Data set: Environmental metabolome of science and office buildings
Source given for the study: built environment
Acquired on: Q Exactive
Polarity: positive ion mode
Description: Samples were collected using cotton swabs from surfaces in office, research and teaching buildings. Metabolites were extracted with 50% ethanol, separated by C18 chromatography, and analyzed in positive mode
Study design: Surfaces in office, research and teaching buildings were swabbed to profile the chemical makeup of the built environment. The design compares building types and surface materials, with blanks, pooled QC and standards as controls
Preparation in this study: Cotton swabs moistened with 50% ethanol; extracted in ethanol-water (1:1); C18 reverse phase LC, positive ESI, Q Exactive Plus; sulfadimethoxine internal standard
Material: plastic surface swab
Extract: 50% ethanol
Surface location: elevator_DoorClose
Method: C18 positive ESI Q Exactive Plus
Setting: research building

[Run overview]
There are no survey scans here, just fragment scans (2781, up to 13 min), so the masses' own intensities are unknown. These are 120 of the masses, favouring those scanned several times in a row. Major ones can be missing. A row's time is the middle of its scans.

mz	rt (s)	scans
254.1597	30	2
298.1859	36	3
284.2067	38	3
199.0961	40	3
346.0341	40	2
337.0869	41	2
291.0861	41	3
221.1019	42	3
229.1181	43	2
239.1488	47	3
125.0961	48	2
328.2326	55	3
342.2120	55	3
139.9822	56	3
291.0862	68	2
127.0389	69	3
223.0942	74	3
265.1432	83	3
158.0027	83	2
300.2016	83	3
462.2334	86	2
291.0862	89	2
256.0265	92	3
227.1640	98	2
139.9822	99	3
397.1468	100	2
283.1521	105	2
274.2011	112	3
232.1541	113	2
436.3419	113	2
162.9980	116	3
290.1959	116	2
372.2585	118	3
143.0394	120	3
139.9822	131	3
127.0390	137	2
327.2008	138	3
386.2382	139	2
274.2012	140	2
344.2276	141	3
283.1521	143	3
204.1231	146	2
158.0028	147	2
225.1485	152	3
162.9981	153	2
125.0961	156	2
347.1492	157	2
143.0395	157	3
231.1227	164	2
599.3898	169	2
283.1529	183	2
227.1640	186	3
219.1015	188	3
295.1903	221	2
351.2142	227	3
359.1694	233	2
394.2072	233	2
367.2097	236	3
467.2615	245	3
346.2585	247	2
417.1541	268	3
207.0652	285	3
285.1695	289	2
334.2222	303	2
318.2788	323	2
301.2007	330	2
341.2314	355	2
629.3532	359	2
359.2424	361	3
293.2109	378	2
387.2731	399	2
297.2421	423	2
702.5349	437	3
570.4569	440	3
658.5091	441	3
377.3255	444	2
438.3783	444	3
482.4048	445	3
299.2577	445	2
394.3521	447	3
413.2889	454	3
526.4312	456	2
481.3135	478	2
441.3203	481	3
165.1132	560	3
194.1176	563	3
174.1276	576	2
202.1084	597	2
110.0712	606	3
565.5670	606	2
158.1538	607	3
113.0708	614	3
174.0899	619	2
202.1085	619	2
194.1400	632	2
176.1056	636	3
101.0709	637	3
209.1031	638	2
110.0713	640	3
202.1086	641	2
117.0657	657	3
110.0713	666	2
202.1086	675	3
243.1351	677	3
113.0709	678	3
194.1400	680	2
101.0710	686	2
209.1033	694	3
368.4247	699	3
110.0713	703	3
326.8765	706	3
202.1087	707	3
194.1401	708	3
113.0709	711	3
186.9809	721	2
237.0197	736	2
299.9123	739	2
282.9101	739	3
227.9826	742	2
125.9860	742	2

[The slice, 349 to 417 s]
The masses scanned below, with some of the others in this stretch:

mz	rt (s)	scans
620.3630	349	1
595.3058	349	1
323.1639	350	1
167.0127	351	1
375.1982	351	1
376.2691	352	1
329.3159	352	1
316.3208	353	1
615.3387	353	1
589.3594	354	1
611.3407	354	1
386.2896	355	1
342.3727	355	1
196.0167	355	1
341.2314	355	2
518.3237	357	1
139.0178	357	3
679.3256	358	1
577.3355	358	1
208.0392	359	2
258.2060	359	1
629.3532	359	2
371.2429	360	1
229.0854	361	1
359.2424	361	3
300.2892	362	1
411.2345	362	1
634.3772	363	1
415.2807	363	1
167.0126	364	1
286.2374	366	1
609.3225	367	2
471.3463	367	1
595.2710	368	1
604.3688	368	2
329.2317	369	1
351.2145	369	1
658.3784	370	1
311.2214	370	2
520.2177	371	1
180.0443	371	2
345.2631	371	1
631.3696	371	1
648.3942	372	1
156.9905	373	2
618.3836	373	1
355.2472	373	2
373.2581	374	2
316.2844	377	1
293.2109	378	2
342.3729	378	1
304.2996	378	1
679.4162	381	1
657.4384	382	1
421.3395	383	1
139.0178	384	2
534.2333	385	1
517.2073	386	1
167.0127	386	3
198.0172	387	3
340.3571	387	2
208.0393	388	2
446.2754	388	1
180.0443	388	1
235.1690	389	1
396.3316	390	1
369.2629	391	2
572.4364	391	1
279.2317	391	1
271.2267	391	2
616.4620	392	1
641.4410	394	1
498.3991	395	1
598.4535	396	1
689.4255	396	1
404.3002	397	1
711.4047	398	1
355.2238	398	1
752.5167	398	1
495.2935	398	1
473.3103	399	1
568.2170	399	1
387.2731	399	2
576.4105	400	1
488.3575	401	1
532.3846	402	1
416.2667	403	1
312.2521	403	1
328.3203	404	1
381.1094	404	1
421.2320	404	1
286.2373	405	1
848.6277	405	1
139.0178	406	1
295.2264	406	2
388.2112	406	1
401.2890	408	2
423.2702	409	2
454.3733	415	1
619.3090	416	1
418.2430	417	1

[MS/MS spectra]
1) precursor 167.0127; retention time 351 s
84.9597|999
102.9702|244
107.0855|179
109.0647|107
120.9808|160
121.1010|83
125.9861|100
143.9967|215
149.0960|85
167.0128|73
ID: Probably not a sample metabolite as such: calcium adduct ion, CaC5H7N2O2+. Estimated probability 0.54.

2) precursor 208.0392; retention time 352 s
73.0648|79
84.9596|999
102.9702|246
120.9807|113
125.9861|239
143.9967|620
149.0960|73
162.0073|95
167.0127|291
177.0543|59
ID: Probably not a sample metabolite as such: calcium adduct ion, CaC7H10N3O2+. This scan alone may not settle the call. Estimated probability 0.79.

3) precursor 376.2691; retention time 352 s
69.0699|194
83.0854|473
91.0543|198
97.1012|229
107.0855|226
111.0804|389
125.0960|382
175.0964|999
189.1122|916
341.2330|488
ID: Likely formula C19H34O6 ([M+NH4]+, ion C19H38NO6+). Estimated probability 0.96.
Peak formulas, by exact mass:
69.0699 C5H9+
83.0854 C6H11+
91.0543 C7H7+
97.1012 C7H13+
107.0855 C8H11+
111.0804 C7H11O+
125.0960 C8H13O+
175.0964 C8H15O4+
189.1122 C9H17O4+
341.2330 C19H33O5+ (H2O + NH3 lost)

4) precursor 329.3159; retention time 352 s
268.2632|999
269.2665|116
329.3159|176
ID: Likely formula C19H40N2O2 ([M+H]+, ion C19H41N2O2+). Estimated probability 0.91.
Peak formulas, by exact mass:
268.2632 C17H34NO+ (C2H7NO lost)
329.3159 C19H41N2O2+ (precursor)
Ranked candidates for C19H40N2O2 [M+H]+:
N,N-dimethyl-3-(tetradecanoylamino)propan-1-amine oxide, CCCCCCCCCCCCCC(=O)NCCC[N+](C)(C)[O-]: 0.46
something else: 0.54

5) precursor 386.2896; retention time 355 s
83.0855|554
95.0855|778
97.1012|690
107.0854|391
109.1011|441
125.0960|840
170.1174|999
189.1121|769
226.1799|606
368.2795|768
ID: Likely formula C21H39NO5 ([M+H]+, ion C21H40NO5+). Estimated probability 0.90.
Peak formulas, by exact mass:
83.0855 C6H11+
95.0855 C7H11+
97.1012 C7H13+
107.0854 C8H11+
109.1011 C8H13+
125.0960 C8H13O+
170.1174 C9H16NO2+
189.1121 C9H17O4+
226.1799 C13H24NO2+
368.2795 C21H38NO4+ (H2O lost)

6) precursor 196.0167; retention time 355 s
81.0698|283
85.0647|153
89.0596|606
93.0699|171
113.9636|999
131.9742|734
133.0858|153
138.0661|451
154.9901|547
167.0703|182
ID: Probably not a sample metabolite as such: iron adduct ion, FeC6H10N3O+. Estimated probability 0.73.

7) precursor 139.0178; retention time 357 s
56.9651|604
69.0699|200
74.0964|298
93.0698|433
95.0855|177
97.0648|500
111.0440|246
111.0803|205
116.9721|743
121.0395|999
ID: Unknown.

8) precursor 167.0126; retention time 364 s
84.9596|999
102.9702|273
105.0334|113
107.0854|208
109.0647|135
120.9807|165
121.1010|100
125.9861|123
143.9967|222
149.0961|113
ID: Probably not a sample metabolite as such: calcium adduct ion, CaC5H7N2O2+. Estimated probability 0.54.

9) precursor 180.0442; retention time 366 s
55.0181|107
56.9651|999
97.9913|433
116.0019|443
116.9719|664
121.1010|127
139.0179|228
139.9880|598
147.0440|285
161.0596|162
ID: Small ions: 55.0181 C3H3O+.

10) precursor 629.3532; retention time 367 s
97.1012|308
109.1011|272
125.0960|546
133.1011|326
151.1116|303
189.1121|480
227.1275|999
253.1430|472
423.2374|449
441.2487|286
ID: Likely formula C32H52O12 ([M+H]+, ion C32H53O12+). Estimated probability 0.77.
Peak formulas, by exact mass:
97.1012 C7H13+
109.1011 C8H13+
125.0960 C8H13O+
133.1011 C10H13+
151.1116 C10H15O+
189.1121 C9H17O4+
227.1275 C12H19O4+
253.1430 C14H21O4+
423.2374 C23H35O7+
441.2487 C23H37O8+

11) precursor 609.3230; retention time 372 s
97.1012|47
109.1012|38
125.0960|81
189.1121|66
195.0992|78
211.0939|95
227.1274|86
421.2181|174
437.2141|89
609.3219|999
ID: Ion formula probably C30H50NaO11+.
Peak formulas, by exact mass:
97.1012 C7H13+
109.1012 C8H13+
125.0960 C8H13O+
189.1121 C9H17O4+
195.0992 C9H16NaO3+
211.0939 C9H16NaO4+
227.1274 C12H19O4+
421.2181 C21H34NaO7+
437.2141 C21H34NaO8+
609.3219 C30H50NaO11+ (precursor)

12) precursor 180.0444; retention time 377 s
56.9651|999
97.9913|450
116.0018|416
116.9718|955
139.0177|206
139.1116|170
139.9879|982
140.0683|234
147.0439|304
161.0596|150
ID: Not annotated.

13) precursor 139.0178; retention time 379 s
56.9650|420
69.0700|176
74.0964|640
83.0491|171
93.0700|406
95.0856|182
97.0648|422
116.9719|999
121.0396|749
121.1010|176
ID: Unassigned.

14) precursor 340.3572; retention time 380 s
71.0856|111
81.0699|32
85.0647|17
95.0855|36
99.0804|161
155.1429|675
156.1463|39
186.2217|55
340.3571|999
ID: Ion formula probably C22H46NO+. Estimated probability 0.82.
Peak formulas, by exact mass:
71.0856 C5H11+
81.0699 C6H9+
95.0855 C7H11+
99.0804 C6H11O+
155.1429 C10H19O+
186.2217 C12H28N+
340.3571 C22H46NO+ (precursor)
Ranked candidates for C22H46NO [M]+:
CCCCCCCCCC[N+](C)(C)CCCCC(=O)CCCCC (in silico): 0.15
something else: 0.85

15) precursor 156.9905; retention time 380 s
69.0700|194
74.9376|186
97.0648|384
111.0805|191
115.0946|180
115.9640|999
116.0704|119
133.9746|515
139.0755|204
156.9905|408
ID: No annotation.

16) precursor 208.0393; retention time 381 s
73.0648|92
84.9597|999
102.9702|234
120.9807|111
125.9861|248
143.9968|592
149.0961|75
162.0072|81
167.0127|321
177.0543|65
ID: Probably not a sample metabolite as such: calcium adduct ion, CaC7H10N3O2+. This scan alone may not settle the call. Estimated probability 0.79.

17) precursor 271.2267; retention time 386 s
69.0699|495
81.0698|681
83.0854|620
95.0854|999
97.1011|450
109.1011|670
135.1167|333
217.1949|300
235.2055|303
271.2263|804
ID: Likely formula C16H30O3 ([M+H]+, ion C16H31O3+). Estimated probability 0.87.
Peak formulas, by exact mass:
69.0699 C5H9+
81.0698 C6H9+
83.0854 C6H11+
95.0854 C7H11+
97.1011 C7H13+
109.1011 C8H13+
135.1167 C10H15+
217.1949 C16H25+ (3 H2O lost)
235.2055 C16H27O+ (2 H2O lost)
271.2263 C16H31O3+ (precursor)

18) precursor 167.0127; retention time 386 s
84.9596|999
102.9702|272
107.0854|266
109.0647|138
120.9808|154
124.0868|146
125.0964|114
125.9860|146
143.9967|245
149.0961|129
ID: Probably not a sample metabolite as such: calcium adduct ion, CaC5H7N2O2+. Estimated probability 0.54.

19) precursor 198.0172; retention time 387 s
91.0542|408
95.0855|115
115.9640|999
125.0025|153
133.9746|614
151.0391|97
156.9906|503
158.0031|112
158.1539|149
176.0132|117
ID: Unassigned.

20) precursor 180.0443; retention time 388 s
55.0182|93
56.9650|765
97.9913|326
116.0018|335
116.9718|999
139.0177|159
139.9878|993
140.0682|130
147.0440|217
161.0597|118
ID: Small ions: 55.0182 C3H3O+.

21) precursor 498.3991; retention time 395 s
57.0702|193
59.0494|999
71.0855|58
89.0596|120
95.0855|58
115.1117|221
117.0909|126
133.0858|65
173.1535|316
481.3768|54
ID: Likely formula C25H52O8 ([M+NH4]+, ion C25H56NO8+). Estimated probability 0.78. Likely class: Organooxygen compounds.
Peak formulas, by exact mass:
57.0702 C4H9+
59.0494 C3H7O+
71.0855 C5H11+
89.0596 C4H9O2+
95.0855 C7H11+
115.1117 C7H15O+
117.0909 C6H13O2+
133.0858 C6H13O3+
173.1535 C10H21O2+
Ranked candidates for C25H52O8 [M+NH4]+:
CCCCOCC(C)OCC(C)OCC(C)OCC(C)OCC(C)OCC(C)OCC(C)O: 0.38
CC(C)COC(C)COC(C)COC(C)COC(C)COC(C)COC(C)COC(C)CO: 0.04
CCCCOC(C)COC(C)COC(C)COC(C)COC(C)COC(C)COC(C)CO: 0.04
something else: 0.54

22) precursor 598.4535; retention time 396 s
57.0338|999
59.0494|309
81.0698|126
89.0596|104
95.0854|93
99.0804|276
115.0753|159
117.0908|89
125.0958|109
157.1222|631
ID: Likely formula C30H60O10 ([M+NH4]+, ion C30H64NO10+). Estimated probability 0.78.
Peak formulas, by exact mass:
57.0338 C3H5O+
59.0494 C3H7O+
81.0698 C6H9+
89.0596 C4H9O2+
95.0854 C7H11+
99.0804 C6H11O+
115.0753 C6H11O2+
117.0908 C6H13O2+
125.0958 C8H13O+
157.1222 C9H17O2+
Ranked candidates for C30H60O10 [M+NH4]+:
C=CCOCC(C)OCC(C)OCC(C)OCC(C)OCC(C)OCC(C)OCC(C)OCC(C)OCC(C)O (in silico): 0.07
C=CCOC(C)COC(C)COC(C)COC(C)COC(C)COC(C)COC(C)COC(C)COC(C)CO (in silico): 0.04
something else: 0.89

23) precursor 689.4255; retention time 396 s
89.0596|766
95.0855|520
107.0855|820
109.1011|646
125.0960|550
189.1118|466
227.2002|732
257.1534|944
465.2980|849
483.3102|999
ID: Ion formula probably C39H61O10+. Estimated probability 0.52.
Peak formulas, by exact mass:
95.0855 C7H11+
107.0855 C8H11+
109.1011 C8H13+
125.0960 C8H13O+
189.1118 C9H17O4+
227.2002 C14H27O2+
257.1534 C17H21O2+
465.2980 C30H41O4+
483.3102 C30H43O5+

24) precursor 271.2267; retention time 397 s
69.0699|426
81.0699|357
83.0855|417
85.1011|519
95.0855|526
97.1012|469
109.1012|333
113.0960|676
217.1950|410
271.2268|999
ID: Likely formula C16H30O3 ([M+H]+, ion C16H31O3+). Estimated probability 0.89.
Peak formulas, by exact mass:
69.0699 C5H9+
81.0699 C6H9+
83.0855 C6H11+
85.1011 C6H13+
95.0855 C7H11+
97.1012 C7H13+
109.1012 C8H13+
113.0960 C7H13O+
217.1950 C16H25+ (3 H2O lost)
271.2268 C16H31O3+ (precursor)

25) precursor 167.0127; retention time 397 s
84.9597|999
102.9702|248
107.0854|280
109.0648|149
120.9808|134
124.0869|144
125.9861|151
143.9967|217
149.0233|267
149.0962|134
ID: Probably not a sample metabolite as such: calcium adduct ion, CaC5H7N2O2+. This scan alone may not settle the call. Estimated probability 0.87.

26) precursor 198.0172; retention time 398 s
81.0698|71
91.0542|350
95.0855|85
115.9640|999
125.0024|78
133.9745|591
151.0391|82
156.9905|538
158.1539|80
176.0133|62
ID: No annotation.

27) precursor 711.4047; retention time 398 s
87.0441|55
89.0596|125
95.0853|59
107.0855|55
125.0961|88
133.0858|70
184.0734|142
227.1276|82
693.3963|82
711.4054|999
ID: Small ions: 133.0858 C6H13O3+, 125.0961 C8H13O+, 107.0855 C8H11+, 95.0853 C7H11+, 89.0596 C4H9O2+, 87.0441 C4H7O2+. Possible markers: 133.0858 (polyethylene glycol unit), 89.0596 (polyethylene glycol unit). Ranked ion formulas (unconfirmed): C39H60NaO10+ 0.38.

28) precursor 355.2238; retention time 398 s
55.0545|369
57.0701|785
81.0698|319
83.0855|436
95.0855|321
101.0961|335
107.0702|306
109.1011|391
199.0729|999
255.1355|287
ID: Ion formula probably C16H36O6P+. Estimated probability 0.67.
Peak formulas, by exact mass:
55.0545 C4H7+
57.0701 C4H9+
81.0698 C6H9+
83.0855 C6H11+
95.0855 C7H11+
101.0961 C6H13O+
107.0702 C4H11O3+
109.1011 C8H13+
199.0729 C6H16O5P+
255.1355 C10H24O5P+
Ranked candidates for C16H35O6P [M+H]+:
CCCCOCCOP(=O)(OCCCC)OCCOCCCC (in silico): 0.21
something else: 0.79

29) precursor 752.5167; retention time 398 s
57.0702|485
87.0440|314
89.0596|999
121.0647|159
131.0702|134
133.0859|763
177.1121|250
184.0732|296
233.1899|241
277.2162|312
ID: Likely formula C38H70O13 ([M+NH4]+, ion C38H74NO13+). Estimated probability 0.94.
Peak formulas, by exact mass:
57.0702 C4H9+
87.0440 C4H7O2+
89.0596 C4H9O2+
121.0647 C8H9O+
131.0702 C6H11O3+
133.0859 C6H13O3+
177.1121 C8H17O4+
233.1899 C16H25O+
277.2162 C18H29O2+
Ranked candidates for C38H70O13 [M+NH4]+:
CC(C)(C)CC(C)(C)c1ccc(OCCOCCOCCOCCOCCOCCOCCOCCOCCOCCOCCOCCO)cc1: 0.48
CCCCCCCCc1ccc(OCCOCCOCCOCCOCCOCCOCCOCCOCCOCCOCCOCCO)cc1: 0.09
something else: 0.43

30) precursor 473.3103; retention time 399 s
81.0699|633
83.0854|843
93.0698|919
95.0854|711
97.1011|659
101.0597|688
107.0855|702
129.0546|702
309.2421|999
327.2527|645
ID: The ion is C25H45O8+. Estimated probability 0.98.
Peak formulas, by exact mass:
81.0699 C6H9+
83.0854 C6H11+
93.0698 C7H9+
95.0854 C7H11+
97.1011 C7H13+
101.0597 C5H9O2+
107.0855 C8H11+
129.0546 C6H9O3+
309.2421 C19H33O3+
327.2527 C19H35O4+

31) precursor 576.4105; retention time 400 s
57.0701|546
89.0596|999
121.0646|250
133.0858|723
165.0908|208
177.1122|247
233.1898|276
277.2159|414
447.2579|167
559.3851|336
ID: [M+NH4]+ of C30H54O9; best candidate, uncertain: Anapoe-X-114, CC(C)(C)CC(C)(C)c1ccc(OCCOCCOCCOCCOCCOCCOCCOCCO)cc1. Estimated probability 0.53.
Peak formulas, by exact mass:
57.0701 C4H9+
89.0596 C4H9O2+
121.0646 C8H9O+
133.0858 C6H13O3+
165.0908 C10H13O2+
177.1122 C8H17O4+
233.1898 C16H25O+
277.2159 C18H29O2+
447.2579 C22H39O9+
559.3851 C30H55O9+ (NH3 lost)
Ranked candidates for C30H54O9 [M+NH4]+:
Anapoe-X-114, CC(C)(C)CC(C)(C)c1ccc(OCCOCCOCCOCCOCCOCCOCCOCCO)cc1: 0.53
CCCCCCCCc1ccc(OCCOCCOCCOCCOCCOCCOCCOCCO)cc1: 0.11
something else: 0.36

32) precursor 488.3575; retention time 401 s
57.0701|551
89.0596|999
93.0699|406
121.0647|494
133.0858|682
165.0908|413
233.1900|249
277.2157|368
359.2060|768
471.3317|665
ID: [M+NH4]+ of C26H46O7, probably CC(C)(C)CC(C)(C)c1ccc(OCCOCCOCCOCCOCCOCCO)cc1. Estimated probability 0.76. Likely class: Benzene and substituted derivatives.
Peak formulas, by exact mass:
57.0701 C4H9+ from *C(C)(C)C
93.0699 C7H9+
121.0647 C8H9O+
165.0908 C10H13O2+
233.1900 C16H25O+ from *CCOc1ccc(C(C)(C)CC(C)(C)C)cc1
359.2060 C18H31O7+ from *c1ccc(OCCOCCOCCOCCOCCOCCO)cc1
471.3317 C26H47O7+ (NH3 lost)
Ranked candidates for C26H46O7 [M+NH4]+:
CC(C)(C)CC(C)(C)c1ccc(OCCOCCOCCOCCOCCOCCO)cc1: 0.76
something else: 0.24

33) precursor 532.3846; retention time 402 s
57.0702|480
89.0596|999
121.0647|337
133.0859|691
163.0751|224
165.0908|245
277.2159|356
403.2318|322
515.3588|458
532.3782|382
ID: [M+NH4]+ of C28H50O8, probably CC(C)(C)CC(C)(C)c1ccc(OCCOCCOCCOCCOCCOCCOCCO)cc1. Estimated probability 0.73. Likely class: Benzene and substituted derivatives.
Peak formulas, by exact mass:
57.0702 C4H9+ from *C(C)(C)C
121.0647 C8H9O+
163.0751 C10H11O2+
165.0908 C10H13O2+
277.2159 C18H29O2+ from *CCOCCOc1ccc(C(C)(C)CC(C)(C)C)cc1
403.2318 C20H35O8+ from *c1ccc(OCCOCCOCCOCCOCCOCCOCCO)cc1
515.3588 C28H51O8+ (NH3 lost)
532.3782 C28H54NO8+ (precursor)
Ranked candidates for C28H50O8 [M+NH4]+:
CC(C)(C)CC(C)(C)c1ccc(OCCOCCOCCOCCOCCOCCOCCO)cc1: 0.73
something else: 0.27

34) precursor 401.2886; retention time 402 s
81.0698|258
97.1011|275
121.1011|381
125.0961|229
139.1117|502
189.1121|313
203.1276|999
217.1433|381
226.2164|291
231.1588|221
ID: Level 3: related to the [M+H-H2O]+ ion of 16-hydroxypalmitic acid, O=C(O)CCCCCCCCCCCCCCCO, with +C6H10O4 (+146.0579 Da). Ion formula C22H41O6+. The link is tentative.
Peak formulas, by exact mass:
81.0698 C6H9+
97.1011 C7H13+
121.1011 C9H13+
125.0961 C8H13O+
139.1117 C9H15O+
203.1276 C10H19O4+
217.1433 C11H21O4+
231.1588 C12H23O4+

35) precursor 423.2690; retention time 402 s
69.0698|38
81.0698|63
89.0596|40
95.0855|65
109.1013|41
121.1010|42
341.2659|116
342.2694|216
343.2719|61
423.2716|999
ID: Small ions: 121.1010 C9H13+, 109.1013 C8H13+, 95.0855 C7H11+, 89.0596 C4H9O2+, 81.0698 C6H9+, 69.0698 C5H9+. Possible markers: 89.0596 (polyethylene glycol unit).

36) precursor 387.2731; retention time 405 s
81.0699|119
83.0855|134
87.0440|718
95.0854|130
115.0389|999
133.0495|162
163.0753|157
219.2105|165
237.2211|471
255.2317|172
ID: Likely formula C21H38O6 ([M+H]+, ion C21H39O6+). This scan alone may not settle the call. Estimated probability 0.84.
Peak formulas, by exact mass:
81.0699 C6H9+
83.0855 C6H11+
87.0440 C4H7O2+
95.0854 C7H11+
115.0389 C5H7O3+
133.0495 C5H9O4+
163.0753 C10H11O2+
219.2105 C16H27+
237.2211 C16H29O+
255.2317 C16H31O2+

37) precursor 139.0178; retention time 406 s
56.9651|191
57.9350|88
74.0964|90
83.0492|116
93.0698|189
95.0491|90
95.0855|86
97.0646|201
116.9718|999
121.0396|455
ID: No annotation.

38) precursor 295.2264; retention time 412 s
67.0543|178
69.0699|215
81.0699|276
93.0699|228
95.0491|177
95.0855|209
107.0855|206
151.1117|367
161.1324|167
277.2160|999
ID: Likely formula C18H30O3 ([M+H]+, ion C18H31O3+). Estimated probability 0.99. Likely class: Fatty Acyls.
Peak formulas, by exact mass:
67.0543 C5H7+
69.0699 C5H9+
81.0699 C6H9+
93.0699 C7H9+
95.0491 C6H7O+
95.0855 C7H11+
107.0855 C8H11+
151.1117 C10H15O+
161.1324 C12H17+
277.2160 C18H29O2+ (H2O lost)

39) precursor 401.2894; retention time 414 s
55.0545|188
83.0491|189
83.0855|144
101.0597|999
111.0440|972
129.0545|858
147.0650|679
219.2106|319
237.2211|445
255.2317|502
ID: Likely formula C22H40O6 ([M+H]+, ion C22H41O6+). Estimated probability 0.96.
Peak formulas, by exact mass:
55.0545 C4H7+
83.0491 C5H7O+
83.0855 C6H11+
101.0597 C5H9O2+
111.0440 C6H7O2+
129.0545 C6H9O3+
147.0650 C6H11O4+
219.2106 C16H27+
237.2211 C16H29O+
255.2317 C16H31O2+

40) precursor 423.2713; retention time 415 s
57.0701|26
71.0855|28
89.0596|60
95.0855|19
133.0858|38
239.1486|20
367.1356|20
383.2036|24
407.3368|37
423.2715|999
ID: Appears at about the same time as scan 39, and together they fit one molecule, C22H40O6, as [M+H]+ there and [M+Na]+ here. The ion is then C22H40NaO6+.
Peak formulas, by exact mass:
57.0701 C4H9+
71.0855 C5H11+
95.0855 C7H11+
239.1486 C10H23O6+
423.2715 C22H40NaO6+ (precursor)

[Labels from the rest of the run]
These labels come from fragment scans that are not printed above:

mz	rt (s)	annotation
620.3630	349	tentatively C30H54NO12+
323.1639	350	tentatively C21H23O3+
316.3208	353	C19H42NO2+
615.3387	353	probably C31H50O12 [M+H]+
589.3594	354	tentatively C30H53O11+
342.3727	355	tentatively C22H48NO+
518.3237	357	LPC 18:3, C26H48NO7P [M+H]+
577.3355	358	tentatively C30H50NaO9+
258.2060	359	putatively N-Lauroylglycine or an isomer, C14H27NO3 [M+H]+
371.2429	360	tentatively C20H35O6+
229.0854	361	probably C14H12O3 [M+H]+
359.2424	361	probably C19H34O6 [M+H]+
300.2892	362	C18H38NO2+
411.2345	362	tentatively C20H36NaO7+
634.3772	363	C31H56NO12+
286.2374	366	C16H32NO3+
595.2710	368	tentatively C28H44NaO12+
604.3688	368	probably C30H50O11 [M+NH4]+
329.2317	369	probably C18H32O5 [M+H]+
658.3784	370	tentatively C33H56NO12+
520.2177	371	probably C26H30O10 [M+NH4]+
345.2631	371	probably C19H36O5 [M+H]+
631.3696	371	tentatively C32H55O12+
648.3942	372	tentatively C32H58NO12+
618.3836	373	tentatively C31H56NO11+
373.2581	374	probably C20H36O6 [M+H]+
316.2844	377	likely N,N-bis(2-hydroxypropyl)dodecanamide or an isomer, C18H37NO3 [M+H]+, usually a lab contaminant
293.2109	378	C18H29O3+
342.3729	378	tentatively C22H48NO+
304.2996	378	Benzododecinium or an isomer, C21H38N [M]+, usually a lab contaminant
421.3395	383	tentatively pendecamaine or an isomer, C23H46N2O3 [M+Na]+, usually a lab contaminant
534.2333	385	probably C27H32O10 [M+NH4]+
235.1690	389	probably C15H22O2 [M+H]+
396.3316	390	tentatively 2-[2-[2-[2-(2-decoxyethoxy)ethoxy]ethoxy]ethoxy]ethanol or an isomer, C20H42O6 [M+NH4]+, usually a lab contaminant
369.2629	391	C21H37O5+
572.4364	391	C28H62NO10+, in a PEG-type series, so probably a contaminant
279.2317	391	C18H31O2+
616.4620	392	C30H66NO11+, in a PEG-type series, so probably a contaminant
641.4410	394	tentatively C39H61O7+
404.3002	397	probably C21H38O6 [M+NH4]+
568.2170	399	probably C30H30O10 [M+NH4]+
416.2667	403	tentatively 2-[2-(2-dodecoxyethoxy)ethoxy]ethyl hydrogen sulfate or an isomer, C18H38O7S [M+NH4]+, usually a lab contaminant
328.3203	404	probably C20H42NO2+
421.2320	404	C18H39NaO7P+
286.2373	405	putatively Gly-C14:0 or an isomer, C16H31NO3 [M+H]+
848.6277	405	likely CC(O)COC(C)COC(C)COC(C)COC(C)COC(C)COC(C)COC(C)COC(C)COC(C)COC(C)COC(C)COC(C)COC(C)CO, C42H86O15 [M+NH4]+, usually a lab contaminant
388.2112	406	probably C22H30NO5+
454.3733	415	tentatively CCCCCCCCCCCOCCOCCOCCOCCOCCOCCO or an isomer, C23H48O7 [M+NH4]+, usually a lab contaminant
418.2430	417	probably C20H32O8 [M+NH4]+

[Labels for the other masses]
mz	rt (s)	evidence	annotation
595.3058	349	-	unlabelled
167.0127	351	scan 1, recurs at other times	probably a calcium adduct ion (perhaps background, or a peak's tail)
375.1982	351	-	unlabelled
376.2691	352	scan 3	probably C19H34O6 [M+NH4]+
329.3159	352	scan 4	probably C19H40N2O2 [M+H]+
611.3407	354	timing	probably [M+H-H2O]+ of the molecule that gives 629.3532 (C32H52O12)
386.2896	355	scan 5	probably C21H39NO5 [M+H]+
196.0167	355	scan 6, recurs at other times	probably an iron adduct ion (perhaps background, or a peak's tail)
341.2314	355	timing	probably [M+H-H2O]+ of the molecule that gives 376.2691 (C19H34O6)
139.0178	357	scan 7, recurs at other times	unlabelled (perhaps background, or a peak's tail)
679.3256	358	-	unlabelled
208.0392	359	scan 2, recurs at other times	probably a calcium adduct ion (perhaps background, or a peak's tail)
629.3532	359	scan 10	probably C32H52O12 [M+H]+
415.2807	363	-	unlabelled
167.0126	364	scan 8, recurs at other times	probably a calcium adduct ion (perhaps background, or a peak's tail)
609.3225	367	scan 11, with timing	probably [M+Na]+ of the molecule that gives 604.3688 (C30H50O11)
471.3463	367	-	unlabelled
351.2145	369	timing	probably [M+Na]+ of the molecule that gives 329.2317 (C18H32O5)
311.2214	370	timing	probably [M+H-H2O]+ of the molecule that gives 329.2317 (C18H32O5)
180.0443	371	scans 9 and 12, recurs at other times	unlabelled (perhaps background, or a peak's tail)
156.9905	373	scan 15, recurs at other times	unlabelled (perhaps background, or a peak's tail)
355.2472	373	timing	probably [M+H-H2O]+ of the molecule that gives 373.2581 (C20H36O6)
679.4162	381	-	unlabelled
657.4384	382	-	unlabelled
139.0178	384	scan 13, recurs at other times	unlabelled (perhaps background, or a peak's tail)
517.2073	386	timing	probably [M+H]+ of the molecule that gives 534.2333 (C27H32O10)
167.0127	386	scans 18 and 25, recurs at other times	probably a calcium adduct ion (perhaps background, or a peak's tail)
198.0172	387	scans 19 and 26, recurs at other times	unlabelled (perhaps background, or a peak's tail)
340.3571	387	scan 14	tentatively C22H46NO+
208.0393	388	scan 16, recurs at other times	probably a calcium adduct ion (perhaps background, or a peak's tail)
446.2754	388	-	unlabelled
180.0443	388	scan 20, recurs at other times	unlabelled (perhaps background, or a peak's tail)
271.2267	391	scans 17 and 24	probably C16H30O3 [M+H]+
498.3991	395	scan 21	probably C25H52O8 [M+NH4]+
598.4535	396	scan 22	probably C30H60O10 [M+NH4]+
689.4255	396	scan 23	tentatively C39H61O10+
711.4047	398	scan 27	unlabelled
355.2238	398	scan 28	tentatively C16H36O6P+
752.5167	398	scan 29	probably C38H70O13 [M+NH4]+
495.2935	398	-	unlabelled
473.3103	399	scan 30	C25H45O8+
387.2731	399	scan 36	probably C21H38O6 [M+H]+
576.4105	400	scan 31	tentatively Anapoe-X-114, C30H54O9 [M+NH4]+, usually a lab contaminant
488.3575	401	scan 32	likely CC(C)(C)CC(C)(C)c1ccc(OCCOCCOCCOCCOCCOCCO)cc1, C26H46O7 [M+NH4]+, usually a lab contaminant
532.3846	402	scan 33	likely CC(C)(C)CC(C)(C)c1ccc(OCCOCCOCCOCCOCCOCCOCCO)cc1, C28H50O8 [M+NH4]+, usually a lab contaminant
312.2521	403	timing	probably [M+NH4]+ of the molecule that gives 295.2264 (C18H30O3)
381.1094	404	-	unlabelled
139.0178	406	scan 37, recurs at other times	unlabelled (perhaps background, or a peak's tail)
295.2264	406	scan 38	probably C18H30O3 [M+H]+
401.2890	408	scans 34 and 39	probably C22H40O6 [M+H]+
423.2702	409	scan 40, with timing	probably [M+Na]+ of the molecule that gives 401.2890 (C22H40O6)
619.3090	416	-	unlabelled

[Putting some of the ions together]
- At 352 s, 2 masses probably come from one molecule, C19H34O6: 376.2691 [M+NH4]+ and 341.2314 [M+H-H2O]+.
- At 359 s, 2 masses probably come from one molecule, C32H52O12: 629.3532 [M+H]+ and 611.3407 [M+H-H2O]+.
- At 368 s, 2 masses probably come from one molecule, C30H50O11: 604.3688 [M+NH4]+ and 609.3225 [M+Na]+.
- At 369 s, 3 masses probably come from one molecule, C18H32O5: 329.2317 [M+H]+, 351.2145 [M+Na]+ and 311.2214 [M+H-H2O]+.
- At 374 s, 2 masses probably come from one molecule, C20H36O6: 373.2581 [M+H]+ and 355.2472 [M+H-H2O]+.
- At 385 s, 2 masses probably come from one molecule, C27H32O10: 534.2333 [M+NH4]+ and 517.2073 [M+H]+.
- At 406 s, 2 masses probably come from one molecule, C18H30O3: 295.2264 [M+H]+ and 312.2521 [M+NH4]+.
- At 408 s, 2 masses probably come from one molecule, C22H40O6: 401.2890 [M+H]+ and 423.2702 [M+Na]+.